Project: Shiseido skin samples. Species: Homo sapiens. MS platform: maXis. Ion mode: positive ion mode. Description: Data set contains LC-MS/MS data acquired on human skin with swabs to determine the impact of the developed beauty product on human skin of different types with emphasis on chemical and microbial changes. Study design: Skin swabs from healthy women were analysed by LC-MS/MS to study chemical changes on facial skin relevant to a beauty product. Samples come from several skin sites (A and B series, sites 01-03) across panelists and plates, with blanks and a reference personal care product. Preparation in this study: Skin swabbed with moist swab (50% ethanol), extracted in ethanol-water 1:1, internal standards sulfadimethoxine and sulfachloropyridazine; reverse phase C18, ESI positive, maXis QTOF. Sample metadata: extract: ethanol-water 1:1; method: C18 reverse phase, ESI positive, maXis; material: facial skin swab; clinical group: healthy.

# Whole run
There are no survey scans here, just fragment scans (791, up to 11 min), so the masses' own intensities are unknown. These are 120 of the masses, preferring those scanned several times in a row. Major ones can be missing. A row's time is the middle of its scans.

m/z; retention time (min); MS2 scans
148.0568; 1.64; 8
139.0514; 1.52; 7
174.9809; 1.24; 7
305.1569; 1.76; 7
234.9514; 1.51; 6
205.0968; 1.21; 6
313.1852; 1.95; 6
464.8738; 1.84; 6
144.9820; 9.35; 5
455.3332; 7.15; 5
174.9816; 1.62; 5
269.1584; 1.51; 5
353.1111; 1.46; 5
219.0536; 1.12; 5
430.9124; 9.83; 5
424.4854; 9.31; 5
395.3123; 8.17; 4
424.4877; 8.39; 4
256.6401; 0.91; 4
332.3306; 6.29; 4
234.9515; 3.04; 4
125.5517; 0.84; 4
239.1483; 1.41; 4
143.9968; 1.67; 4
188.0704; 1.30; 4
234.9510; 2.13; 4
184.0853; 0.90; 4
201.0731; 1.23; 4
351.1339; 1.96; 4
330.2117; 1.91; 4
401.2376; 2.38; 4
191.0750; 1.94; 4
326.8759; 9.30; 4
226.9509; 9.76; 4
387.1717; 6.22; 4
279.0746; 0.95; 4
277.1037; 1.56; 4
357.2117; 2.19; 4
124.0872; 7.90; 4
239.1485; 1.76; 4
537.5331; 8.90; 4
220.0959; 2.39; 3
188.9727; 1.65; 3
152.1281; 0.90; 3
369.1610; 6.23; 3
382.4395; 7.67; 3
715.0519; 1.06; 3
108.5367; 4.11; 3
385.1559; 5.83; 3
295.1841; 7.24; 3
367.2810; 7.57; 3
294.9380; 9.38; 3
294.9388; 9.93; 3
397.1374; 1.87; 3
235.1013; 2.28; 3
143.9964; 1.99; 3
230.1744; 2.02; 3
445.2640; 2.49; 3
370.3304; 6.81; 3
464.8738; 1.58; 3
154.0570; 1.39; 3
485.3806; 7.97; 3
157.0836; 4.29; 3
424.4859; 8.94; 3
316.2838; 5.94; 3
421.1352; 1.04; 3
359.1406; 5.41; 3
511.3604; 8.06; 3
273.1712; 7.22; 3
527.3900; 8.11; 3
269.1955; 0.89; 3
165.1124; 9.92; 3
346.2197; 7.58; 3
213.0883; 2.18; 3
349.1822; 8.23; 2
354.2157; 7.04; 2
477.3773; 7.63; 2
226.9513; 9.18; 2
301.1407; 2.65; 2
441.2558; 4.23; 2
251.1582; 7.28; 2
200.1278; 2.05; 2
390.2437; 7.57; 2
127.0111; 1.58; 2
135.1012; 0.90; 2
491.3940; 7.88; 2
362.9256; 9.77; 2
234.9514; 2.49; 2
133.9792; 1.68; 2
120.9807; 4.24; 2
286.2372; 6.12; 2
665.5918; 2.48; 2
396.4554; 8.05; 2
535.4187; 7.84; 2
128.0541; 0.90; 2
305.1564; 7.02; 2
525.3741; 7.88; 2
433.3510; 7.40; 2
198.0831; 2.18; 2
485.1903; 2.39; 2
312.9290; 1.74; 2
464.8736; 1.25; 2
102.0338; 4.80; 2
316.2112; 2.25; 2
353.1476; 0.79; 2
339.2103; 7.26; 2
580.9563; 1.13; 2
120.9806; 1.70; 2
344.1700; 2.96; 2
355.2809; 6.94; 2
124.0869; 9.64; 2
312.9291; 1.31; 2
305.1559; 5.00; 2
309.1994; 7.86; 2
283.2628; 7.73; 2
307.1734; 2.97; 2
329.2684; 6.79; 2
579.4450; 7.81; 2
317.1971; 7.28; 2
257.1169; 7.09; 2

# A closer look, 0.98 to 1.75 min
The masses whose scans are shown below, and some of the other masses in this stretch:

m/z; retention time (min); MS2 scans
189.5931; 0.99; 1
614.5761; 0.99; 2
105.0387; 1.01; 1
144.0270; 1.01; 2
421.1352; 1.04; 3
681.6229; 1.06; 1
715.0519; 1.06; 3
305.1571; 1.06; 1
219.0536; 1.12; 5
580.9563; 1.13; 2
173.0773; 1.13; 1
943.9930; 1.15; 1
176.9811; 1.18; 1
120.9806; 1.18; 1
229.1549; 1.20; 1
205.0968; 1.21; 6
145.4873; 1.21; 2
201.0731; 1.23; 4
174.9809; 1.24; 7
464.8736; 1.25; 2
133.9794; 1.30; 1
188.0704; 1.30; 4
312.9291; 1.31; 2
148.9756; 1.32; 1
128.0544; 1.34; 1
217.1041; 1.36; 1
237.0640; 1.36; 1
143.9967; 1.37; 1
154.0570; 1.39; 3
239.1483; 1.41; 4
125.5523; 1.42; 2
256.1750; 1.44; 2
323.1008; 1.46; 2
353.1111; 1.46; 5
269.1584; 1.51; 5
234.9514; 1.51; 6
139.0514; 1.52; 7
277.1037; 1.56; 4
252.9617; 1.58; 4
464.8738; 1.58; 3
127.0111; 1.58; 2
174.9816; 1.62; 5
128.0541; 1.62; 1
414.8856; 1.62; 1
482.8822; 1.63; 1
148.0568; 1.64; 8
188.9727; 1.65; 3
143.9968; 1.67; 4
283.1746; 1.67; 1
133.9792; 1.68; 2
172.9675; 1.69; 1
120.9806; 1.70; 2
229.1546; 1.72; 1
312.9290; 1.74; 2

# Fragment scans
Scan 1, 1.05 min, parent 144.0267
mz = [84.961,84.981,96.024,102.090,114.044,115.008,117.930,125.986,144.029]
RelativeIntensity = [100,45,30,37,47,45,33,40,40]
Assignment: Likely inorganic or metal-containing ion. This scan alone may not settle the call.

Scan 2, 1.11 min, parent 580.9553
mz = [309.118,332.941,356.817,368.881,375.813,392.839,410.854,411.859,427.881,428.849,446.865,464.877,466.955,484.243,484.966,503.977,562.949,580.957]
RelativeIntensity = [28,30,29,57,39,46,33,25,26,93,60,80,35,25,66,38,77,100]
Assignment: Precursor loses H2O to 562.949. No formula scored well. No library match.

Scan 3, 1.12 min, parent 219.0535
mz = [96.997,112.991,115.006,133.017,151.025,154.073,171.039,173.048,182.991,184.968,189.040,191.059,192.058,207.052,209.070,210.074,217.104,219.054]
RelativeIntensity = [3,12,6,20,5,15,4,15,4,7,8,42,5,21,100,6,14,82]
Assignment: Reads as calcium adduct ion (CaC7H15O5+). This scan alone may not settle the call.

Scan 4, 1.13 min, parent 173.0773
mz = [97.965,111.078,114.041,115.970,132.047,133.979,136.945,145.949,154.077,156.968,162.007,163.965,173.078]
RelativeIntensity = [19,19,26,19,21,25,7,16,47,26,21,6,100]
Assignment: Ion formula probably C6H14NaO4+. Another ion of the same compound would help confirm this. Some main peaks are unassigned, so the spectrum may be mixed.

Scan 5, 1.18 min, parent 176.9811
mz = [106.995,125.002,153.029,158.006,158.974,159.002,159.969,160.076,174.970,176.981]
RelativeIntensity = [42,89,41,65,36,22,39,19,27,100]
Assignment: Ion formula probably C6H2NaO5+. Another ion of the same compound would help confirm this.

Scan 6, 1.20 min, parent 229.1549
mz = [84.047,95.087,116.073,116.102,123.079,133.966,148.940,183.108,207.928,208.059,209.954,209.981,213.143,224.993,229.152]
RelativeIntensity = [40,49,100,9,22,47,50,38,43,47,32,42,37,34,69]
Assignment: The ion is C11H21N2O3+. This scan alone may not settle the call.

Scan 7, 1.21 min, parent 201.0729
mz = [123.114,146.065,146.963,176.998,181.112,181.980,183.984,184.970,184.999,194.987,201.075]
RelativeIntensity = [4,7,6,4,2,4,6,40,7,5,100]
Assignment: Likely inorganic or metal-containing ion. This scan alone may not settle the call.

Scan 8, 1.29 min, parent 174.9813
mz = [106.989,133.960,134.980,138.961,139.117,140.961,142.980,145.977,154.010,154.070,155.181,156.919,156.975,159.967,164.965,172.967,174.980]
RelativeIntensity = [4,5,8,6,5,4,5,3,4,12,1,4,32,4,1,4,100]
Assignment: Likely inorganic or metal-containing ion. This scan alone may not settle the call.

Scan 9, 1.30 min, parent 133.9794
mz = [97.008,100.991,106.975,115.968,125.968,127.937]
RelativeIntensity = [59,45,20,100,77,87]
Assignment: Likely inorganic or metal-containing ion. This scan alone may not settle the call.

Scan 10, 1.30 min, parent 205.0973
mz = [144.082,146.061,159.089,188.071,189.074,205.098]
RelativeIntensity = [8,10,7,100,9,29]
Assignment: [M+H]+ of C11H12N2O2, probably Tryptophan, NC(Cc1c[nH]c2ccccc12)C(=O)O. Class: Indoles and derivatives. This scan alone may not settle the call.
Annotated peaks: m/z 144.082 C10H10N+ (CH3NO2 lost) | m/z 146.061 C9H8NO+ (C2H5NO lost) | m/z 188.071 C11H10NO2+ (NH3 lost) | m/z 205.098 C11H13N2O2+ precursor
Structure candidates for C11H12N2O2 [M+H]+, most likely first: Tryptophan, NC(Cc1c[nH]c2ccccc12)C(=O)O (0.72) | something else (0.28)

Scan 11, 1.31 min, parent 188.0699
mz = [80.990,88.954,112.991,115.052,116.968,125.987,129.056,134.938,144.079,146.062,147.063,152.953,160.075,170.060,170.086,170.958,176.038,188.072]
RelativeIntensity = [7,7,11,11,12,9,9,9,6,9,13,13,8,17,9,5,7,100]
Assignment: Ion formula probably C11H10NO2+.

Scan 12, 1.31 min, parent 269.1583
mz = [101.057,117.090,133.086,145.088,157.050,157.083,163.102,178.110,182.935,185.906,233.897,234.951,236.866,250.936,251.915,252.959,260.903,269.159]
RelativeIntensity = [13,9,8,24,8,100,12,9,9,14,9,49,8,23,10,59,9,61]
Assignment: Ion formula probably C11H25O7+. This scan alone may not settle the call. Some main peaks are unassigned, so the spectrum may be mixed.

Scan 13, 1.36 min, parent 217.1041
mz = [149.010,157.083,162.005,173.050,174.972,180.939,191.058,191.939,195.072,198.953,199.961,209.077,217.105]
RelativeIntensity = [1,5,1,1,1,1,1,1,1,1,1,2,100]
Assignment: Ion formula probably C6H13N6O3+.

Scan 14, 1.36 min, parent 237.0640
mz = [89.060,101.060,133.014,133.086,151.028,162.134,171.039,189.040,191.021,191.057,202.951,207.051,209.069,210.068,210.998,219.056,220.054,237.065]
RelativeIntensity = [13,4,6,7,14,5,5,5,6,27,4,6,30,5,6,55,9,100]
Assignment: Ion formula probably C14H9N2O2+. This scan alone may not settle the call.
Annotated peaks: m/z 209.069 C13H9N2O+ (CO lost) | m/z 237.065 C14H9N2O2+ precursor

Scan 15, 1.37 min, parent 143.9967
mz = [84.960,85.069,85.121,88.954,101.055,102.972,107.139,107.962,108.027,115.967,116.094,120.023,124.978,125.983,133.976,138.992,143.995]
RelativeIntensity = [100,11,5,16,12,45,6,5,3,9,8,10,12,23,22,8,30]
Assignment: Likely inorganic or metal-containing ion.

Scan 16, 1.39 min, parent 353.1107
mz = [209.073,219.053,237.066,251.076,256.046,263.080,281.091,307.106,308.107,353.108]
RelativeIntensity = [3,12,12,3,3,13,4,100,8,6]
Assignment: Ion formula probably C19H17N2O5+. This scan alone may not settle the call.
Annotated peaks: m/z 237.066 C14H9N2O2+ | m/z 307.106 C18H15N2O3+ (CH2O2 lost)

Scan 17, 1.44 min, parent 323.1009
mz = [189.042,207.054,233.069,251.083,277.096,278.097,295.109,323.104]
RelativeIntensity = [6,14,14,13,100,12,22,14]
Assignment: Ion formula probably C18H15N2O4+. This scan alone may not settle the call.
Annotated peaks: m/z 207.054 C13H7N2O+ | m/z 233.069 C15H9N2O+ (C3H6O3 lost) | m/z 251.083 C15H11N2O2+ (C3H4O2 lost) | m/z 277.096 C17H13N2O2+ (CH2O2 lost) | m/z 295.109 C17H15N2O3+ (CO lost) | m/z 323.104 C18H15N2O4+ precursor
Structure candidates for C18H14N2O4 [M+H]+, most likely first: CC(C(=O)O)N1C(=O)c2ccccc2N2C(=O)c3ccccc3C21 (in silico) (0.12) | something else (0.88)

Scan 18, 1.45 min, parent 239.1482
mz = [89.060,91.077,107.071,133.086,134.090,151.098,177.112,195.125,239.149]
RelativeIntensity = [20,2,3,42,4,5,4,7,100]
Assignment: [M+H]+ of C10H22O6, probably pentaethylene glycol, OCCOCCOCCOCCOCCO. Class: Organooxygen compounds.
Annotated peaks: m/z 89.060 C4H9O2+ | m/z 107.071 C4H11O3+ | m/z 133.086 C6H13O3+ | m/z 151.098 C6H15O4+ (C4H8O2 lost) | m/z 177.112 C8H17O4+ (C2H6O2 lost) | m/z 239.149 C10H23O6+ precursor
Structure candidates for C10H22O6 [M+H]+, most likely first: pentaethylene glycol, OCCOCCOCCOCCOCCO (0.86) | something else (0.14)

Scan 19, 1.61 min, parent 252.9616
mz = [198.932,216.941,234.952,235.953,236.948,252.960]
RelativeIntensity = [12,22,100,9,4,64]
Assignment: Likely inorganic or metal-containing ion.

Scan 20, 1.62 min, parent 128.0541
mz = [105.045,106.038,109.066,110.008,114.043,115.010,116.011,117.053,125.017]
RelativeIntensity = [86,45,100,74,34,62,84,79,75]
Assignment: Ion formula probably C6H10NS+. This scan alone may not settle the call. Some main peaks are unassigned, so the spectrum may be mixed.

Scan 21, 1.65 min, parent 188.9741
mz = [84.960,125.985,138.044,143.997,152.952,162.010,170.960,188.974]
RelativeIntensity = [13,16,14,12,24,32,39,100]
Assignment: Likely inorganic or metal-containing ion.

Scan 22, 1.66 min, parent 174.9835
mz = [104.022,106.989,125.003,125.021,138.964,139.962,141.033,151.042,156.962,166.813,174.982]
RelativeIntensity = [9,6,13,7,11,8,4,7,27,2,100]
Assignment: Likely inorganic or metal-containing ion.

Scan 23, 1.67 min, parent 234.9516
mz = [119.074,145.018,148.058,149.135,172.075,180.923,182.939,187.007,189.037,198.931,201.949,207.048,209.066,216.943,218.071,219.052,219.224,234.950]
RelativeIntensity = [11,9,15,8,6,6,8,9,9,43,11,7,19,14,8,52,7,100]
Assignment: Likely inorganic or metal-containing ion. This scan alone may not settle the call.

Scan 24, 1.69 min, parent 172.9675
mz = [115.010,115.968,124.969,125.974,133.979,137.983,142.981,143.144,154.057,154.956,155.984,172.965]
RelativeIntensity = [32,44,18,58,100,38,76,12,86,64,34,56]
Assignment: Likely inorganic or metal-containing ion. This scan alone may not settle the call.

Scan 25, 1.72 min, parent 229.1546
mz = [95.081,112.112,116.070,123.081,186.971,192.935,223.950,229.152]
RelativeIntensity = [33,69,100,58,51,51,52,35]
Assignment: Likely formula C11H20N2O3 ([M+H]+, ion C11H21N2O3+). Class: Carboxylic acids and derivatives. This scan alone may not settle the call.
Annotated peaks: m/z 112.112 C7H14N+ | m/z 116.070 C5H10NO2+ | m/z 123.081 C8H11O+

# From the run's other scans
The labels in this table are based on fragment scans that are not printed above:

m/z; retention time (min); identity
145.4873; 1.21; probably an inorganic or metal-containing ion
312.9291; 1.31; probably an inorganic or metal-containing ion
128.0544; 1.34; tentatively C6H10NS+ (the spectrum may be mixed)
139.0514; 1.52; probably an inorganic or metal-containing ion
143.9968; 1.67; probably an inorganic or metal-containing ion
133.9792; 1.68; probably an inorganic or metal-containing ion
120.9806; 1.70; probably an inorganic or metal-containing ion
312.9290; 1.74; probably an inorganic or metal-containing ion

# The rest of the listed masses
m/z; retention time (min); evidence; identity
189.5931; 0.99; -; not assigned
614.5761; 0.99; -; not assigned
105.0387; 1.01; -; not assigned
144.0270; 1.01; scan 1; probably an inorganic or metal-containing ion
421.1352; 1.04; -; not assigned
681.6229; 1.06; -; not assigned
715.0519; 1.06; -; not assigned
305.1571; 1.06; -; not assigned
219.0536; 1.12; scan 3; probably a calcium adduct ion
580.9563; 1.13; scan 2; not assigned
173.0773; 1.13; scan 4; tentatively C6H14NaO4+ (the spectrum may be mixed)
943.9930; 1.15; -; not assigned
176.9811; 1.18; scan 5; tentatively C6H2NaO5+
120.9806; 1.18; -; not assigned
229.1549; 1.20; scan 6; probably C11H21N2O3+
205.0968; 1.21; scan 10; likely Tryptophan, C11H12N2O2 [M+H]+
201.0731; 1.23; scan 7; probably an inorganic or metal-containing ion
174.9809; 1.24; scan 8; probably an inorganic or metal-containing ion
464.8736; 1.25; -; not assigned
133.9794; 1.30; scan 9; probably an inorganic or metal-containing ion
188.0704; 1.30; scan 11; tentatively C11H10NO2+
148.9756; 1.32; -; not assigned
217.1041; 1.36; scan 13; tentatively C6H13N6O3+
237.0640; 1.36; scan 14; tentatively C14H9N2O2+
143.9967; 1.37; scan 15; probably an inorganic or metal-containing ion
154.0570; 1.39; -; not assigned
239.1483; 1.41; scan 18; likely pentaethylene glycol, C10H22O6 [M+H]+, usually a lab contaminant
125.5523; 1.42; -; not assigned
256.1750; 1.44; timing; probably [M+NH4]+ of the molecule that gives 239.1483 (likely pentaethylene glycol), usually a lab contaminant
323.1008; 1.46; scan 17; tentatively C18H15N2O4+
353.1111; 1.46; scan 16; tentatively C19H17N2O5+
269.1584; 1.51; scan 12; tentatively C11H25O7+ (the spectrum may be mixed)
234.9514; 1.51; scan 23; probably an inorganic or metal-containing ion
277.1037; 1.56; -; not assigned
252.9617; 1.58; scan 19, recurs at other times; probably an inorganic or metal-containing ion (perhaps background, or a peak's tail)
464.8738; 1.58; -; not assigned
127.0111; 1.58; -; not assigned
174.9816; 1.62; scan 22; probably an inorganic or metal-containing ion
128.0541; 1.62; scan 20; tentatively C6H10NS+ (the spectrum may be mixed)
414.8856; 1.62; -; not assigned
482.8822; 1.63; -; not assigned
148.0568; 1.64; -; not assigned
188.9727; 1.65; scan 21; probably an inorganic or metal-containing ion
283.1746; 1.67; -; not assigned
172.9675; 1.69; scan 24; probably an inorganic or metal-containing ion
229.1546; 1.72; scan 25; probably C11H20N2O3 [M+H]+

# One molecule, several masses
- At 1.41 min, 2 masses probably come from one molecule, likely pentaethylene glycol (C10H22O6), usually a lab contaminant: 239.1483 [M+H]+ and 256.1750 [M+NH4]+.